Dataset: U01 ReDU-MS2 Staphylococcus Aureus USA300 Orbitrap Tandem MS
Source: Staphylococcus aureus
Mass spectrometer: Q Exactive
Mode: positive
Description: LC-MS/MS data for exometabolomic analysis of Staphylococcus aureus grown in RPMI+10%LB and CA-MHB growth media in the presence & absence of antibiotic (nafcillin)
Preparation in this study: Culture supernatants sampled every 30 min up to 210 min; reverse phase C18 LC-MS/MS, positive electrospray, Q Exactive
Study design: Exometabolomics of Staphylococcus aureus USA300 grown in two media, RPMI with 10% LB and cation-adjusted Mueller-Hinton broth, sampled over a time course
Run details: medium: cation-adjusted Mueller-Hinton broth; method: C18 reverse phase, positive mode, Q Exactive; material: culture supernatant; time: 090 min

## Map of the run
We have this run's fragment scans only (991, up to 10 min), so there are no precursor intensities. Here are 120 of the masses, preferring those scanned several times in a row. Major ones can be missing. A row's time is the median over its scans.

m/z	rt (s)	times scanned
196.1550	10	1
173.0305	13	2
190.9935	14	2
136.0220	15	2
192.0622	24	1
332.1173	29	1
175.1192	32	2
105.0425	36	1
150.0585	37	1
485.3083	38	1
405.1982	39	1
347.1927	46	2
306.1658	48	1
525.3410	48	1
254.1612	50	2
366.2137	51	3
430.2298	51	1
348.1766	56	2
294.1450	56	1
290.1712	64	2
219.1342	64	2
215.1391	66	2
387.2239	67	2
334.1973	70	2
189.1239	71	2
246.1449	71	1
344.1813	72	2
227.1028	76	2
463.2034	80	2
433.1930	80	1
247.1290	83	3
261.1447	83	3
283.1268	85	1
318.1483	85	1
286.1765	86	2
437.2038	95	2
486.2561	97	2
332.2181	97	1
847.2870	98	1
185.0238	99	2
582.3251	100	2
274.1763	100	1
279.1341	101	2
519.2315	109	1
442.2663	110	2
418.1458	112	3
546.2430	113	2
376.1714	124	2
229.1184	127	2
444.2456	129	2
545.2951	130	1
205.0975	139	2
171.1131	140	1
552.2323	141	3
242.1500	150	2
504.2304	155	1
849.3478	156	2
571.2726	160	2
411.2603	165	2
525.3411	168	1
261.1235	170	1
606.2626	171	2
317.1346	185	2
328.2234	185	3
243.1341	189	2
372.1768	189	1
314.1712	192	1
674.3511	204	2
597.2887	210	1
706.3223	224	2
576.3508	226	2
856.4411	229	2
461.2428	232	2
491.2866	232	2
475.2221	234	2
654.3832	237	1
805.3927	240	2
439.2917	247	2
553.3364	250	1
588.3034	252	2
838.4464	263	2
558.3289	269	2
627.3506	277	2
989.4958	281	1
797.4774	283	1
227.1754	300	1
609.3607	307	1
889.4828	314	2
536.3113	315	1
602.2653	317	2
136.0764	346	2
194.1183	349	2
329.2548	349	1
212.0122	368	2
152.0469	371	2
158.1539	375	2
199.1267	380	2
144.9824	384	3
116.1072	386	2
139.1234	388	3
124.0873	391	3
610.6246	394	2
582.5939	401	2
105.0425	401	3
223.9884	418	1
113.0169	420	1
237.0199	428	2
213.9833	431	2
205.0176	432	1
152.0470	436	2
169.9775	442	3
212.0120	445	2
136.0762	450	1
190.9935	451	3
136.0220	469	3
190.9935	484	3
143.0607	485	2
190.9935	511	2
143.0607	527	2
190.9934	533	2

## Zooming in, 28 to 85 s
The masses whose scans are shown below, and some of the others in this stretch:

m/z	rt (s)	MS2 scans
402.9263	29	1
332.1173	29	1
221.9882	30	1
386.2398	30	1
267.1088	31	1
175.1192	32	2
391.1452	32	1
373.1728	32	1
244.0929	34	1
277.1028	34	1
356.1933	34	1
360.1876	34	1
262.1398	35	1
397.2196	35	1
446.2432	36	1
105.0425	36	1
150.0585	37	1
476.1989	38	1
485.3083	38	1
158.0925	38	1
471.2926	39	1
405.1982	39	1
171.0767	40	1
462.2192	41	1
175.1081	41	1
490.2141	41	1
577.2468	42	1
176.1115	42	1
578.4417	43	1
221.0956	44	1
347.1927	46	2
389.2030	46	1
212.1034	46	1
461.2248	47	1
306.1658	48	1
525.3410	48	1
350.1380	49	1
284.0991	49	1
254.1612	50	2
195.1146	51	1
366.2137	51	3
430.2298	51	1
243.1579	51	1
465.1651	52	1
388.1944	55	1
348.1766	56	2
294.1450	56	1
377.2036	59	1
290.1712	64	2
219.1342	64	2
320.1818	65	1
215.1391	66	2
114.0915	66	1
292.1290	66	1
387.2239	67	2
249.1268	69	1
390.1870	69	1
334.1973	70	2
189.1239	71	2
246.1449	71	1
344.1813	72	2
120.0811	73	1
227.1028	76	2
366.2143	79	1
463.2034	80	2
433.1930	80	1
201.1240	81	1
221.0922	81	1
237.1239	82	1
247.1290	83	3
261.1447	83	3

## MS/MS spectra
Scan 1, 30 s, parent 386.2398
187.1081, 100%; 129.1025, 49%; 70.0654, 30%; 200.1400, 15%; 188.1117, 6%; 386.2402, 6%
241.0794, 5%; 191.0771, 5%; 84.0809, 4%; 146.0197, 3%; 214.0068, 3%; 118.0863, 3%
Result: Likely formula C17H31N5O5 ([M+H]+, ion C17H32N5O5+).
Possible structures for C17H31N5O5 [M+H]+ (probability):
- CC(NC(=O)C1CCCN1C(=O)C(C)NC(=O)C(N)CCCCN)C(=O)O (in silico) (0.14)
- CC(N)C(=O)NC(CCCCN)C(=O)N1CCCC1C(=O)NC(C)C(=O)O (in silico) (0.03)
- something else (0.83)
Assigned peaks:
- 70.0654 = C4H8N+
- 129.1025 = C6H13N2O+
- 187.1081 = C8H15N2O3+ (C9H17N3O2 lost)
- 191.0771 = C5H11N4O4+ (C12H21NO lost)
- 200.1400 = C9H18N3O2+ (C8H14N2O3 lost)
- 386.2402 = C17H32N5O5+ (precursor)

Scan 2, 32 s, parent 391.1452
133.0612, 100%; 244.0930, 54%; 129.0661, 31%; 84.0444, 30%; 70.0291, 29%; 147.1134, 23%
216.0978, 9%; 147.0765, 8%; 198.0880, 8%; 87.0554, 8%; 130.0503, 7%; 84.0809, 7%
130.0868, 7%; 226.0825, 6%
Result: Likely formula C14H22N4O9 ([M+H]+, ion C14H23N4O9+).
Possible structures for C14H22N4O9 [M+H]+ (probability):
- Asp-Gln-Glu, NC(=O)CCC(NC(=O)C(N)CC(=O)O)C(=O)NC(CCC(=O)O)C(=O)O (0.44)
- something else (0.56)
Assigned peaks:
- 70.0291 = C3H4NO+
- 84.0444 = C4H6NO+
- 84.0809 = C5H10N+
- 87.0554 = C3H7N2O+
- 129.0661 = C5H9N2O2+
- 130.0503 = C5H8NO3+
- 130.0868 = C6H12NO2+
- 133.0612 = C4H9N2O3+
- 147.0765 = C5H11N2O3+
- 147.1134 = C6H15N2O2+
- 198.0880 = C8H12N3O3+ (C6H11NO6 lost)
- 216.0978 = C8H14N3O4+ (C6H9NO5 lost)
- 226.0825 = C9H12N3O4+ (C5H11NO5 lost)
- 244.0930 = C9H14N3O5+ (C5H9NO4 lost)

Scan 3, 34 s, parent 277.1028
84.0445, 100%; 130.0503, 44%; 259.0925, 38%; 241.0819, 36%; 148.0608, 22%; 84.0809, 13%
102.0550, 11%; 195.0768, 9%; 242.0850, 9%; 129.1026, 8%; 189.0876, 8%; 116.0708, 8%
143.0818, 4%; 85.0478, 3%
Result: Likely formula C10H16N2O7 ([M+H]+, ion C10H17N2O7+).
Possible structures for C10H16N2O7 [M+H]+ (probability):
- Glu-glu, NC(CCC(=O)O)C(=O)NC(CCC(=O)O)C(=O)O (0.19)
- .gamma.-Glutamyl-L-glutamic Acid, NC(CCC(=O)NC(CCC(=O)O)C(=O)O)C(=O)O (0.04)
- something else (0.77)
Assigned peaks:
- 84.0445 = C4H6NO+ (C6H11NO6 lost)
- 84.0809 = C5H10N+ (C5H7NO7 lost)
- 102.0550 = C4H8NO2+ (C6H9NO5 lost)
- 116.0708 = C5H10NO2+ (C5H7NO5 lost)
- 129.1026 = C6H13N2O+ (C4H4O6 lost)
- 130.0503 = C5H8NO3+ (C5H9NO4 lost)
- 148.0608 = C5H10NO4+ (C5H7NO3 lost)
- 189.0876 = C7H13N2O4+ (C3H4O3 lost)
- 195.0768 = C9H11N2O3+
- 241.0819 = C10H13N2O5+ (2 H2O lost)
- 259.0925 = C10H15N2O6+ (H2O lost)

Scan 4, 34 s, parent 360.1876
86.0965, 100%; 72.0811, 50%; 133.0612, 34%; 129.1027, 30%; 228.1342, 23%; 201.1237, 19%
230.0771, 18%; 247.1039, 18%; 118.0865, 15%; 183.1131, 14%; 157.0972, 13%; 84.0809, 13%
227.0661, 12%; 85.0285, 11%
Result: Composition C14H26N5O6+; not identified further. Another ion of the same compound would help confirm this.
Assigned peaks:
- 72.0811 = C4H10N+
- 84.0809 = C5H10N+
- 85.0285 = C4H5O2+
- 86.0965 = C5H12N+
- 118.0865 = C5H12NO2+
- 129.1027 = C6H13N2O+
- 133.0612 = C4H9N2O3+
- 157.0972 = C7H13N2O2+
- 183.1131 = C9H15N2O2+ (C5H11N3O4 lost)
- 201.1237 = C9H17N2O3+ (C5H9N3O3 lost)
- 227.0661 = C9H11N2O5+ (C5H15N3O lost)
- 228.1342 = C10H18N3O3+ (C4H8N2O3 lost)
- 230.0771 = C8H12N3O5+ (C6H14N2O lost)
- 247.1039 = C8H15N4O5+ (C6H11NO lost)

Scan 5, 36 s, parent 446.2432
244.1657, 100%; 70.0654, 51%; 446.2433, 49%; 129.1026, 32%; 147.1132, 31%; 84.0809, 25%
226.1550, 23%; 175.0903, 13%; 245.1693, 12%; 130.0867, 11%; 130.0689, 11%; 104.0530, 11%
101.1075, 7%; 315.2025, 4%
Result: Likely formula C19H35N5O5S ([M+H]+, ion C19H36N5O5S+).
Possible structures for C19H35N5O5S [M+H]+ (probability):
- CSCCC(N)C(=O)NC(C)C(=O)N1CCCC1C(=O)NC(CCCCN)C(=O)O (in silico) (0.23)
- something else (0.77)
Assigned peaks:
- 70.0654 = C4H8N+
- 84.0809 = C5H10N+
- 101.1075 = C5H13N2+
- 104.0530 = C4H10NS+
- 129.1026 = C6H13N2O+
- 130.0689 = C6H12NS+
- 130.0867 = C6H12NO2+
- 147.1132 = C6H15N2O2+
- 175.0903 = C7H15N2OS+
- 226.1550 = C11H20N3O2+
- 244.1657 = C11H22N3O3+
- 315.2025 = C14H27N4O4+ (C5H9NOS lost)
- 446.2433 = C19H36N5O5S+ (precursor)

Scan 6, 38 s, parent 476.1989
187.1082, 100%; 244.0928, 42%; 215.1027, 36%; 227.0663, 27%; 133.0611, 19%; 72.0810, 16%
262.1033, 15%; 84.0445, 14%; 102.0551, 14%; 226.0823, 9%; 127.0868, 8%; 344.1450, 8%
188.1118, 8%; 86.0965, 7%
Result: Likely formula C18H29N5O10 ([M+H]+, ion C18H30N5O10+).
Possible structures for C18H29N5O10 [M+H]+ (probability):
- CC(C)C(NC(=O)C(N)CC(=O)O)C(=O)NC(CCC(=O)O)C(=O)NC(CC(N)=O)C(=O)O (in silico) (0.20)
- something else (0.80)
Assigned peaks:
- 72.0810 = C4H10N+
- 84.0445 = C4H6NO+
- 86.0965 = C5H12N+
- 102.0551 = C4H8NO2+
- 127.0868 = C6H11N2O+
- 133.0611 = C4H9N2O3+
- 187.1082 = C8H15N2O3+
- 215.1027 = C9H15N2O4+
- 226.0823 = C9H12N3O4+
- 227.0663 = C9H11N2O5+
- 244.0928 = C9H14N3O5+
- 262.1033 = C9H16N3O6+
- 344.1450 = C14H22N3O7+ (C4H8N2O3 lost)

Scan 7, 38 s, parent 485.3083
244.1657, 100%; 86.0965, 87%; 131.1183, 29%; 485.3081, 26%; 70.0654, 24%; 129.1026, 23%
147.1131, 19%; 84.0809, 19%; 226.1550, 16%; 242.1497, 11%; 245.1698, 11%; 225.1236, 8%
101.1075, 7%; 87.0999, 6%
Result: Composition C22H41N6O6+; not identified further. Class: Polypeptides.
Assigned peaks:
- 70.0654 = C4H8N+
- 84.0809 = C5H10N+
- 86.0965 = C5H12N+
- 101.1075 = C5H13N2+
- 129.1026 = C6H13N2O+
- 131.1183 = C6H15N2O+
- 147.1131 = C6H15N2O2+
- 225.1236 = C11H17N2O3+
- 226.1550 = C11H20N3O2+
- 242.1497 = C11H20N3O3+
- 244.1657 = C11H22N3O3+
- 485.3081 = C22H41N6O6+ (precursor)

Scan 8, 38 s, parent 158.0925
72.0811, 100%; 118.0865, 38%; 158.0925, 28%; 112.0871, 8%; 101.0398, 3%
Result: Composition C6H12N3O2+; not identified further.
Assigned peaks:
- 72.0811 = C4H10N+ (C2H2N2O2 lost)
- 112.0871 = C5H10N3+ (CH2O2 lost)
- 118.0865 = C5H12NO2+ (CN2 lost)
- 158.0925 = C6H12N3O2+ (precursor)

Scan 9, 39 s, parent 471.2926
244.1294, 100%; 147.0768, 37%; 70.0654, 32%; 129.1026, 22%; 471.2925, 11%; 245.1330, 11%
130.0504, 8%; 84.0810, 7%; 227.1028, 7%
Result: Composition C21H39N6O6+; not identified further.
Assigned peaks:
- 70.0654 = C4H8N+
- 84.0810 = C5H10N+
- 129.1026 = C6H13N2O+
- 130.0504 = C5H8NO3+
- 147.0768 = C5H11N2O3+
- 227.1028 = C10H15N2O4+
- 244.1294 = C10H18N3O4+
- 471.2925 = C21H39N6O6+ (precursor)

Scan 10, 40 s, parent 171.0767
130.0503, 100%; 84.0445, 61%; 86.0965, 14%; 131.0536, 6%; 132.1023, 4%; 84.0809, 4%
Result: Composition C7H11N2O3+; not identified further. May be an in-source fragment.
Assigned peaks:
- 84.0445 = C4H6NO+ (C3H5NO2 lost)
- 130.0503 = C5H8NO3+ (C2H3N lost)

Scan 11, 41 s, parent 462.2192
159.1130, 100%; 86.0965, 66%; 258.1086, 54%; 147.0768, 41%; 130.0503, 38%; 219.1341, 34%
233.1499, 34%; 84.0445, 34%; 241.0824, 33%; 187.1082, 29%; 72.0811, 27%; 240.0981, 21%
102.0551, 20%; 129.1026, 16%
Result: Likely formula C18H31N5O9 ([M+H]+, ion C18H32N5O9+).
Possible structures for C18H31N5O9 [M+H]+ (probability):
- CC(C)C(NC(=O)C(N)CO)C(=O)NC(CCC(=O)O)C(=O)NC(CCC(N)=O)C(=O)O (in silico) (0.12)
- something else (0.88)
Assigned peaks:
- 72.0811 = C4H10N+
- 84.0445 = C4H6NO+
- 86.0965 = C5H12N+
- 102.0551 = C4H8NO2+
- 129.1026 = C6H13N2O+
- 130.0503 = C5H8NO3+
- 147.0768 = C5H11N2O3+
- 159.1130 = C7H15N2O2+
- 187.1082 = C8H15N2O3+
- 219.1341 = C9H19N2O4+
- 233.1499 = C10H21N2O4+
- 240.0981 = C10H14N3O4+
- 241.0824 = C10H13N2O5+
- 258.1086 = C10H16N3O5+

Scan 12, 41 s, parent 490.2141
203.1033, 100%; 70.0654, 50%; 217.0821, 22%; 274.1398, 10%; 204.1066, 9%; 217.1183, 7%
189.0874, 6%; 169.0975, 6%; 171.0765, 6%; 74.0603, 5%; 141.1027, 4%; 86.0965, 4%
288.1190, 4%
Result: Likely formula C19H31N5O10 ([M+H]+, ion C19H32N5O10+). Class: Polypeptides.
Assigned peaks:
- 70.0654 = C4H8N+
- 74.0603 = C3H8NO+
- 141.1027 = C7H13N2O+
- 169.0975 = C8H13N2O2+
- 171.0765 = C7H11N2O3+
- 189.0874 = C7H13N2O4+
- 203.1033 = C8H15N2O4+
- 217.0821 = C8H13N2O5+
- 217.1183 = C9H17N2O4+
- 274.1398 = C11H20N3O5+

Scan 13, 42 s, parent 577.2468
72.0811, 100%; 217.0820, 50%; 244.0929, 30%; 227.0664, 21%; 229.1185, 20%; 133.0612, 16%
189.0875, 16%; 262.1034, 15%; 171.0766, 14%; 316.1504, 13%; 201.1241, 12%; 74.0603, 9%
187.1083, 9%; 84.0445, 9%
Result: Likely formula C22H36N6O12 ([M+H]+, ion C22H37N6O12+). Class: Carboxylic acids and derivatives.
Possible structures for C22H36N6O12 [M+H]+ (probability):
- CC(C)C(NC(=O)C(CC(=O)O)NC(=O)C(N)C(C)O)C(=O)NC(CCC(=O)O)C(=O)NC(CC(N)=O)C(=O)O (in silico) (0.10)
- something else (0.90)
Assigned peaks:
- 72.0811 = C4H10N+
- 74.0603 = C3H8NO+
- 84.0445 = C4H6NO+
- 133.0612 = C4H9N2O3+
- 171.0766 = C7H11N2O3+
- 187.1083 = C8H15N2O3+
- 189.0875 = C7H13N2O4+
- 201.1241 = C9H17N2O3+
- 217.0820 = C8H13N2O5+
- 227.0664 = C9H11N2O5+
- 229.1185 = C10H17N2O4+
- 244.0929 = C9H14N3O5+
- 262.1034 = C9H16N3O6+
- 316.1504 = C13H22N3O6+

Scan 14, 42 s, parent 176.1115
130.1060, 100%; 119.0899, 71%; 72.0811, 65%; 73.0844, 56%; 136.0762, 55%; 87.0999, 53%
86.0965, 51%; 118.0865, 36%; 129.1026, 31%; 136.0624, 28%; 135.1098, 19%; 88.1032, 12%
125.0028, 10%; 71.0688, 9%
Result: Composition C7H15N2O3+; not identified further. The selected precursor is its M+1 isotope peak.

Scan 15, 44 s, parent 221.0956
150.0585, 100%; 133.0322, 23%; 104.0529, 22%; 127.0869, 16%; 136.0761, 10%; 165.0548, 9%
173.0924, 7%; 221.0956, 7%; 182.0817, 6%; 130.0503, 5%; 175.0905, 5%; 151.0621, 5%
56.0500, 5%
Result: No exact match. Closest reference: Glycyl-dl-methionine, CSCCC(NC(=O)CN)C(=O)O ([M+H]+ 207.0798), shifted by +14.0157 (+CH2). 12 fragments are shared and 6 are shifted. Likely C8H16N2O3S, observed as [M+H]+. Most simply one more CH2 (methylated form or homolog), position undetermined. The link is tentative.
Assigned peaks:
- 56.0500 = C3H6N+ (C5H11NO3S lost)
- 104.0529 = C4H10NS+ (C4H7NO3 lost)
- 127.0869 = C6H11N2O+ (C2H6O2S lost)
- 130.0503 = C5H8NO3+ (C3H9NS lost)
- 133.0322 = C5H9O2S+ (C3H8N2O lost)
- 136.0761 = C8H10NO+
- 150.0585 = C5H12NO2S+ (C3H5NO lost)
- 173.0924 = C7H13N2O3+ (CH4S lost)
- 175.0905 = C7H15N2OS+ (CH2O2 lost)
- 221.0956 = C8H17N2O3S+ (precursor)

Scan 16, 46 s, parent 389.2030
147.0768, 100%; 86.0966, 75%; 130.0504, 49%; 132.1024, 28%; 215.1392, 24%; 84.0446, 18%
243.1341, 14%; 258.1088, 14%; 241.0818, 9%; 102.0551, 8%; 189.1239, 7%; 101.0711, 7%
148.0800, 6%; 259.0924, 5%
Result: Likely formula C16H28N4O7 ([M+H]+, ion C16H29N4O7+).
Possible structures for C16H28N4O7 [M+H]+ (probability):
- Leu-Glu-Gln, CC(C)CC(N)C(=O)NC(CCC(=O)O)C(=O)NC(CCC(N)=O)C(=O)O (0.09)
- Ile-Glu-Gln, CCC(C)C(N)C(=O)NC(CCC(=O)O)C(=O)NC(CCC(N)=O)C(=O)O (0.06)
- something else (0.85)
Assigned peaks:
- 84.0446 = C4H6NO+
- 86.0966 = C5H12N+
- 101.0711 = C4H9N2O+
- 102.0551 = C4H8NO2+
- 130.0504 = C5H8NO3+
- 132.1024 = C6H14NO2+
- 147.0768 = C5H11N2O3+
- 189.1239 = C8H17N2O3+
- 215.1392 = C10H19N2O3+ (C6H10N2O4 lost)
- 241.0818 = C10H13N2O5+ (C6H16N2O2 lost)
- 243.1341 = C11H19N2O4+ (C5H10N2O3 lost)
- 258.1088 = C10H16N3O5+ (C6H13NO2 lost)
- 259.0924 = C10H15N2O6+ (C6H14N2O lost)

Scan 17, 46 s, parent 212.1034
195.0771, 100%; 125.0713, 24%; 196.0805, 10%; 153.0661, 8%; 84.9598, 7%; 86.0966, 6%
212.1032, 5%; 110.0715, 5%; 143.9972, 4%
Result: Likely formula C9H13N3O3 ([M+H]+, ion C9H14N3O3+). Class: Carboxylic acids and derivatives.
Possible structures for C9H13N3O3 [M+H]+ (probability):
- NC(=O)CC1NC(=O)C2CCCN2C1=O (in silico) (0.21)
- something else (0.79)
Assigned peaks:
- 86.0966 = C5H12N+ (C4H2N2O3 lost)
- 110.0715 = C5H8N3+ (C4H6O3 lost)
- 125.0713 = C6H9N2O+ (C3H5NO2 lost)
- 153.0661 = C7H9N2O2+ (C2H5NO lost)
- 195.0771 = C9H11N2O3+ (NH3 lost)
- 212.1032 = C9H14N3O3+ (precursor)

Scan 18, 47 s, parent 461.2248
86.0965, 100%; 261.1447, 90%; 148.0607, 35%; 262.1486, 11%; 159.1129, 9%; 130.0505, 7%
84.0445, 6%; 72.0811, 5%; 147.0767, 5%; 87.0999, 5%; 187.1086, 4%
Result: Likely formula C19H32N4O9 ([M+H]+, ion C19H33N4O9+).
Assigned peaks:
- 72.0811 = C4H10N+
- 84.0445 = C4H6NO+
- 86.0965 = C5H12N+
- 130.0505 = C5H8NO3+
- 147.0767 = C5H11N2O3+
- 148.0607 = C5H10NO4+
- 159.1129 = C7H15N2O2+
- 187.1086 = C8H15N2O3+
- 261.1447 = C11H21N2O5+

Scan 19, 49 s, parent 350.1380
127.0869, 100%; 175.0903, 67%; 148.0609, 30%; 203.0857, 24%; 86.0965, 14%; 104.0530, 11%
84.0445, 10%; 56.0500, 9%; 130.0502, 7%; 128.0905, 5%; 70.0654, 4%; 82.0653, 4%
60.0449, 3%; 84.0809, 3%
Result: Likely formula C13H23N3O6S ([M+H]+, ion C13H24N3O6S+). Class: Polypeptides.
Possible structures for C13H23N3O6S [M+H]+ (probability):
- Ala-Met-Glu, CSCCC(NC(=O)C(C)N)C(=O)NC(CCC(=O)O)C(=O)O (0.44)
- something else (0.56)
Assigned peaks:
- 56.0500 = C3H6N+
- 70.0654 = C4H8N+
- 82.0653 = C5H8N+
- 84.0445 = C4H6NO+
- 86.0965 = C5H12N+
- 104.0530 = C4H10NS+
- 127.0869 = C6H11N2O+
- 130.0502 = C5H8NO3+
- 148.0609 = C5H10NO4+
- 175.0903 = C7H15N2OS+ (C6H9NO5 lost)
- 203.0857 = C8H15N2O2S+ (C5H9NO4 lost)

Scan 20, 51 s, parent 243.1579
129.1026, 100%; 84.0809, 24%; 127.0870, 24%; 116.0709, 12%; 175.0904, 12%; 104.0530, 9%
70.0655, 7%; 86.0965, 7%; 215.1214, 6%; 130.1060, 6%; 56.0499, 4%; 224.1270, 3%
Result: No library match. Formula: undetermined. By mass alone: 86.0965 C5H12N+, 84.0809 C5H10N+, 70.0655 C4H8N+. Often a marker: 84.0809 (lysine or pipecolate immonium); isomers are possible.

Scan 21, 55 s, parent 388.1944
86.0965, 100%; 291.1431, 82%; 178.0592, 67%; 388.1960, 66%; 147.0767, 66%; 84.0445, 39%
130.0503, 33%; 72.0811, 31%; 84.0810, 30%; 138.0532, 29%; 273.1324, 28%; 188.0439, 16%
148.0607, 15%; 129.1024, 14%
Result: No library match. Formula: undetermined. By mass alone: 148.0607 C5H10NO4+, 147.0767 C5H11N2O3+, 130.0503 C5H8NO3+, 129.1024 C6H13N2O+, 86.0965 C5H12N+, 84.0810 C5H10N+, 84.0445 C4H6NO+, 72.0811 C4H10N+. Often a marker: 86.0965 (leucine or isoleucine immonium), 84.0810 (lysine or pipecolate immonium), 84.0445 (glutamate or glutamine fragment); isomers are possible.

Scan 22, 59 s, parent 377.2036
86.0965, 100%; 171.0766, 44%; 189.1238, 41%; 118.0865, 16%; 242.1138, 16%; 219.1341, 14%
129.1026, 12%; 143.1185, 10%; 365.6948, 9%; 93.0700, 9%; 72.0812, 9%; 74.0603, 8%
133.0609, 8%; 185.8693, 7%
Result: Likely formula C15H28N4O7 ([M+H]+, ion C15H29N4O7+). A better scan would help confirm this.
Possible structures for C15H28N4O7 [M+H]+ (probability):
- CC(NC(=O)C(NC(=O)C(N)CO)C(C)O)C(=O)NC(C(=O)O)C(C)C (in silico) (0.16)
- something else (0.84)
Assigned peaks:
- 72.0812 = C4H10N+
- 74.0603 = C3H8NO+
- 86.0965 = C5H12N+
- 93.0700 = C7H9+
- 118.0865 = C5H12NO2+
- 129.1026 = C6H13N2O+
- 133.0609 = C4H9N2O3+
- 143.1185 = C7H15N2O+
- 171.0766 = C7H11N2O3+
- 189.1238 = C8H17N2O3+ (C7H12N2O4 lost)
- 219.1341 = C9H19N2O4+ (C6H10N2O3 lost)
- 242.1138 = C10H16N3O4+ (C5H13NO3 lost)

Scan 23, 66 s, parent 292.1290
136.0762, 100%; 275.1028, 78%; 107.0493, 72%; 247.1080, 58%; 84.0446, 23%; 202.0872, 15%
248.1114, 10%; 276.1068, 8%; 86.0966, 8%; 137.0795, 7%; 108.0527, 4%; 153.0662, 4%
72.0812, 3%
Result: Composition C14H18N3O4+; not identified further. Class: Carboxylic acids and derivatives.
Possible structures for C14H17N3O4 [M+H]+ (probability):
- NC(=O)CCC1NC(=O)C(Cc2ccc(O)cc2)NC1=O (in silico) (0.12)
- something else (0.88)
Assigned peaks:
- 84.0446 = C4H6NO+
- 86.0966 = C5H12N+
- 107.0493 = C7H7O+ (C7H11N3O3 lost)
- 136.0762 = C8H10NO+ (C6H8N2O3 lost)
- 153.0662 = C7H9N2O2+ (C7H9NO2 lost)
- 202.0872 = C12H12NO2+ (C2H6N2O2 lost)
- 247.1080 = C13H15N2O3+ (CH3NO lost)
- 275.1028 = C14H15N2O4+ (NH3 lost)

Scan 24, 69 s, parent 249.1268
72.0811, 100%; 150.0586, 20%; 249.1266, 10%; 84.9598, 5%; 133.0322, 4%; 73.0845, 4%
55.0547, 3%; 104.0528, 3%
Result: Level 2: C10H20N2O3S | [M+H]+ | CSCCC(NC(=O)C(N)C(C)C)C(=O)O.
Assigned peaks:
- 55.0547 = C4H7+ (C6H14N2O3S lost)
- 72.0811 = C4H10N+ valine immonium
- 104.0528 = C4H10NS+ (C6H11NO3 lost)
- 133.0322 = C5H9O2S+ (piece *C(CCSC)C(=O)O)
- 150.0586 = C5H12NO2S+ (piece *NC(CCSC)C(=O)O)
- 249.1266 = C10H21N2O3S+ (precursor)

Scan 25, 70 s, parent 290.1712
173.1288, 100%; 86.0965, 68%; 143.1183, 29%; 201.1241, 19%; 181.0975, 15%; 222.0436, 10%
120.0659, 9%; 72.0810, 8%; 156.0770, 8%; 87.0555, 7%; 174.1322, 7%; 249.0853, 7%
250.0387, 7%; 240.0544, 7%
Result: Likely formula C12H23N3O5 ([M+H]+, ion C12H24N3O5+).
Possible structures for C12H23N3O5 [M+H]+ (probability):
- Leu-Ser-Ala, CC(C)CC(N)C(=O)NC(CO)C(=O)NC(C)C(=O)O (0.08)
- Ser-Leu-Ala, CC(C)CC(NC(=O)C(N)CO)C(=O)NC(C)C(=O)O (0.07)
- Gly-Leu-Thr, CC(C)CC(NC(=O)CN)C(=O)NC(C(=O)O)C(C)O (0.06)
- something else (0.79)
Assigned peaks:
- 72.0810 = C4H10N+
- 86.0965 = C5H12N+
- 87.0555 = C3H7N2O+
- 120.0659 = C4H10NO3+ (C8H14N2O2 lost)
- 143.1183 = C7H15N2O+ (C5H9NO4 lost)
- 156.0770 = C6H10N3O2+ (C6H14O3 lost)
- 173.1288 = C8H17N2O2+ (C4H7NO3 lost)
- 181.0975 = C9H13N2O2+
- 201.1241 = C9H17N2O3+ (C3H7NO2 lost)

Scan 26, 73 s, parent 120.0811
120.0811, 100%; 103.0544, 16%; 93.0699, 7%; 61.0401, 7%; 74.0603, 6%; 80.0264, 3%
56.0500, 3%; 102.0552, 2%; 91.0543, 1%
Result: Composition C8H10N+; not identified further. May be an in-source fragment.
Assigned peaks:
- 56.0500 = C3H6N+ (C5H4 lost)
- 91.0543 = C7H7+ (CH3N lost)
- 93.0699 = C7H9+ (HCN lost)
- 103.0544 = C8H7+ (NH3 lost)
- 120.0811 = C8H10N+ (precursor)

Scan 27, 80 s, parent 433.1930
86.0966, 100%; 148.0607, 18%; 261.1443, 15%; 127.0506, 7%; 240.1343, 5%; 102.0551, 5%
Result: Likely formula C17H28N4O9 ([M+H]+, ion C17H29N4O9+).
Possible structures for C17H28N4O9 [M+H]+ (probability):
- CC(C)CC(NC(=O)C(CC(=O)O)NC(=O)CN)C(=O)NC(CCC(=O)O)C(=O)O (in silico) (0.19)
- something else (0.81)
Assigned peaks:
- 86.0966 = C5H12N+
- 102.0551 = C4H8NO2+
- 127.0506 = C5H7N2O2+
- 148.0607 = C5H10NO4+
- 240.1343 = C11H18N3O3+ (C6H11NO6 lost)
- 261.1443 = C11H21N2O5+ (C6H8N2O4 lost)

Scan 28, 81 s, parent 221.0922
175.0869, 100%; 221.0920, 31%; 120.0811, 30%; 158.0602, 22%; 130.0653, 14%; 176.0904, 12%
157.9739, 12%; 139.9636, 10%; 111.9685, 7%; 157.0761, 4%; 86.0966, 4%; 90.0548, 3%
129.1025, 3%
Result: Likely formula C11H12N2O3 ([M+H]+, ion C11H13N2O3+).
Possible structures for C11H12N2O3 [M+H]+ (probability):
- Oxindolylalanine, NC(CC1C(=O)Nc2ccccc21)C(=O)O (0.47)
- something else (0.53)
Assigned peaks:
- 120.0811 = C8H10N+ (C3H3NO3 lost)
- 130.0653 = C9H8N+ (C2H5NO3 lost)
- 157.0761 = C10H9N2+ (CH2O2 + H2O lost)
- 158.0602 = C10H8NO+ (CH5NO2 lost)
- 175.0869 = C10H11N2O+ (CH2O2 lost)
- 221.0920 = C11H13N2O3+ (precursor)

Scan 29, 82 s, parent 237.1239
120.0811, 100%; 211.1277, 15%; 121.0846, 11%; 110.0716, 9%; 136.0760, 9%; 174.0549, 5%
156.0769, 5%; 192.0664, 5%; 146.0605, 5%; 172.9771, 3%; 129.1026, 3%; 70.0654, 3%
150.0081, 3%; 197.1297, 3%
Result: Likely formula C12H16N2O3 ([M+H]+, ion C12H17N2O3+). Class: Carboxylic acids and derivatives.
Assigned peaks:
- 120.0811 = C8H10N+ (C4H7NO3 lost)
- 136.0760 = C8H10NO+ (C4H7NO2 lost)
- 146.0605 = C9H8NO+ (C3H9NO2 lost)
- 174.0549 = C10H8NO2+
- 192.0664 = C10H10NO3+ (C2H7N lost)

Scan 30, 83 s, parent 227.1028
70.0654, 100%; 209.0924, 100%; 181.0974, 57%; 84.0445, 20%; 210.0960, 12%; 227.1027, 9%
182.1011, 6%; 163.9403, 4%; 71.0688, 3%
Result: Composition C10H15N2O4+; not identified further. May be an in-source fragment.
Assigned peaks:
- 70.0654 = C4H8N+ (C6H7NO4 lost)
- 84.0445 = C4H6NO+ (C6H9NO3 lost)
- 181.0974 = C9H13N2O2+ (CH2O2 lost)
- 209.0924 = C10H13N2O3+ (H2O lost)
- 227.1027 = C10H15N2O4+ (precursor)

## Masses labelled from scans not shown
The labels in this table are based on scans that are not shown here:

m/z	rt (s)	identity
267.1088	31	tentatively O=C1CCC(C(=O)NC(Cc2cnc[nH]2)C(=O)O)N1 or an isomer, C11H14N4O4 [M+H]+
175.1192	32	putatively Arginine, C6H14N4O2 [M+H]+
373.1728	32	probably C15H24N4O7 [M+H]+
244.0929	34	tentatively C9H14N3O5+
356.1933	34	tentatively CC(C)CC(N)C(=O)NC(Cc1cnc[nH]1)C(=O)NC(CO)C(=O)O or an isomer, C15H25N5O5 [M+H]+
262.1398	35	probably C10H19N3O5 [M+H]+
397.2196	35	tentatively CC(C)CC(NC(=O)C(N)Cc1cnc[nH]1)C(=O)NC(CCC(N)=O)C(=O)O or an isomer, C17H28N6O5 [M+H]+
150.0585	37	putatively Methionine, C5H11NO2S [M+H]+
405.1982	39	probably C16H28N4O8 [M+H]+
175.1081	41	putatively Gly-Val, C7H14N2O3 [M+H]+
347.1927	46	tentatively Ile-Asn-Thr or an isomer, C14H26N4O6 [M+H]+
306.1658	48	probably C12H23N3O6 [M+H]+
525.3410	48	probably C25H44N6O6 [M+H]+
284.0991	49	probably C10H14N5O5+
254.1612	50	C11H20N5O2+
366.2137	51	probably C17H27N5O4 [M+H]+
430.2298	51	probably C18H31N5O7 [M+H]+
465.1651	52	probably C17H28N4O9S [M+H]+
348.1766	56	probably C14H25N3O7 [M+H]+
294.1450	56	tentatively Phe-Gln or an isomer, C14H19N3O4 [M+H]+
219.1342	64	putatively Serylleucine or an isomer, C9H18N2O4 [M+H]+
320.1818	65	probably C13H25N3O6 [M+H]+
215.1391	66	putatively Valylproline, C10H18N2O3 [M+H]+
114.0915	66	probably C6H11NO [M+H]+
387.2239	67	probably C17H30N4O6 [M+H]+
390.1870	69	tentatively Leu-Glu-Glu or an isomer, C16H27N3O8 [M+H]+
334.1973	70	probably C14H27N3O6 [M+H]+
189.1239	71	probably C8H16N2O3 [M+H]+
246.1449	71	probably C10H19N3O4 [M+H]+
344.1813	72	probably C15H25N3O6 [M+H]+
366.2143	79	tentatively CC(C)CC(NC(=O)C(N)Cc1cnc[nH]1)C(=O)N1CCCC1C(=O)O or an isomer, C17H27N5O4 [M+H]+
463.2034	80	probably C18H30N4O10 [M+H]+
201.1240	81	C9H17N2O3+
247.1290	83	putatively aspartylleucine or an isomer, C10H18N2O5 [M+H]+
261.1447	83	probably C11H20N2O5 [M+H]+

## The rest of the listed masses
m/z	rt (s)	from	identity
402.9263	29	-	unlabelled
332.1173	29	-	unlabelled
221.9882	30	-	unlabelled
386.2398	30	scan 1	probably C17H31N5O5 [M+H]+
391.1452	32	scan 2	probably C14H22N4O9 [M+H]+
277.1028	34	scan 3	probably C10H16N2O7 [M+H]+
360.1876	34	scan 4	probably C14H26N5O6+
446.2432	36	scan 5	probably C19H35N5O5S [M+H]+
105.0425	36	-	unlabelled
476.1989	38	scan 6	probably C18H29N5O10 [M+H]+
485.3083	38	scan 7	C22H41N6O6+
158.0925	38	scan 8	C6H12N3O2+
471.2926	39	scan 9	C21H39N6O6+
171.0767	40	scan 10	C7H11N2O3+
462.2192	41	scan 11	probably C18H31N5O9 [M+H]+
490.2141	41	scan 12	probably C19H31N5O10 [M+H]+
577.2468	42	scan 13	probably C22H36N6O12 [M+H]+
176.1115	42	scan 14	perhaps an isotope peak of C7H15N2O3+
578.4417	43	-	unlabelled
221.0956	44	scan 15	probably C8H16N2O3S [M+H]+
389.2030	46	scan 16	probably C16H28N4O7 [M+H]+
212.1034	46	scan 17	probably C9H13N3O3 [M+H]+
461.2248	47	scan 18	probably C19H32N4O9 [M+H]+
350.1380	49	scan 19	probably C13H23N3O6S [M+H]+
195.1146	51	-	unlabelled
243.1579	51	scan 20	unlabelled
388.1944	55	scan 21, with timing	probably [M+Na]+ of the molecule that gives 366.2137 (C17H27N5O4)
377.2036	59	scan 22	probably C15H28N4O7 [M+H]+
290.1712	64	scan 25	probably C12H23N3O5 [M+H]+
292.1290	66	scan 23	C14H18N3O4+
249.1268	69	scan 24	putatively CSCCC(NC(=O)C(N)C(C)C)C(=O)O, C10H20N2O3S [M+H]+
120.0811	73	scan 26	C8H10N+
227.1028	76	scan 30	C10H15N2O4+
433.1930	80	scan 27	probably C17H28N4O9 [M+H]+
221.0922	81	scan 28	probably C11H12N2O3 [M+H]+
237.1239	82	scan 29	probably C12H16N2O3 [M+H]+

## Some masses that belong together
- At 51 s, 2 masses probably come from one molecule, C17H27N5O4: 366.2137 [M+H]+ and 388.1944 [M+Na]+.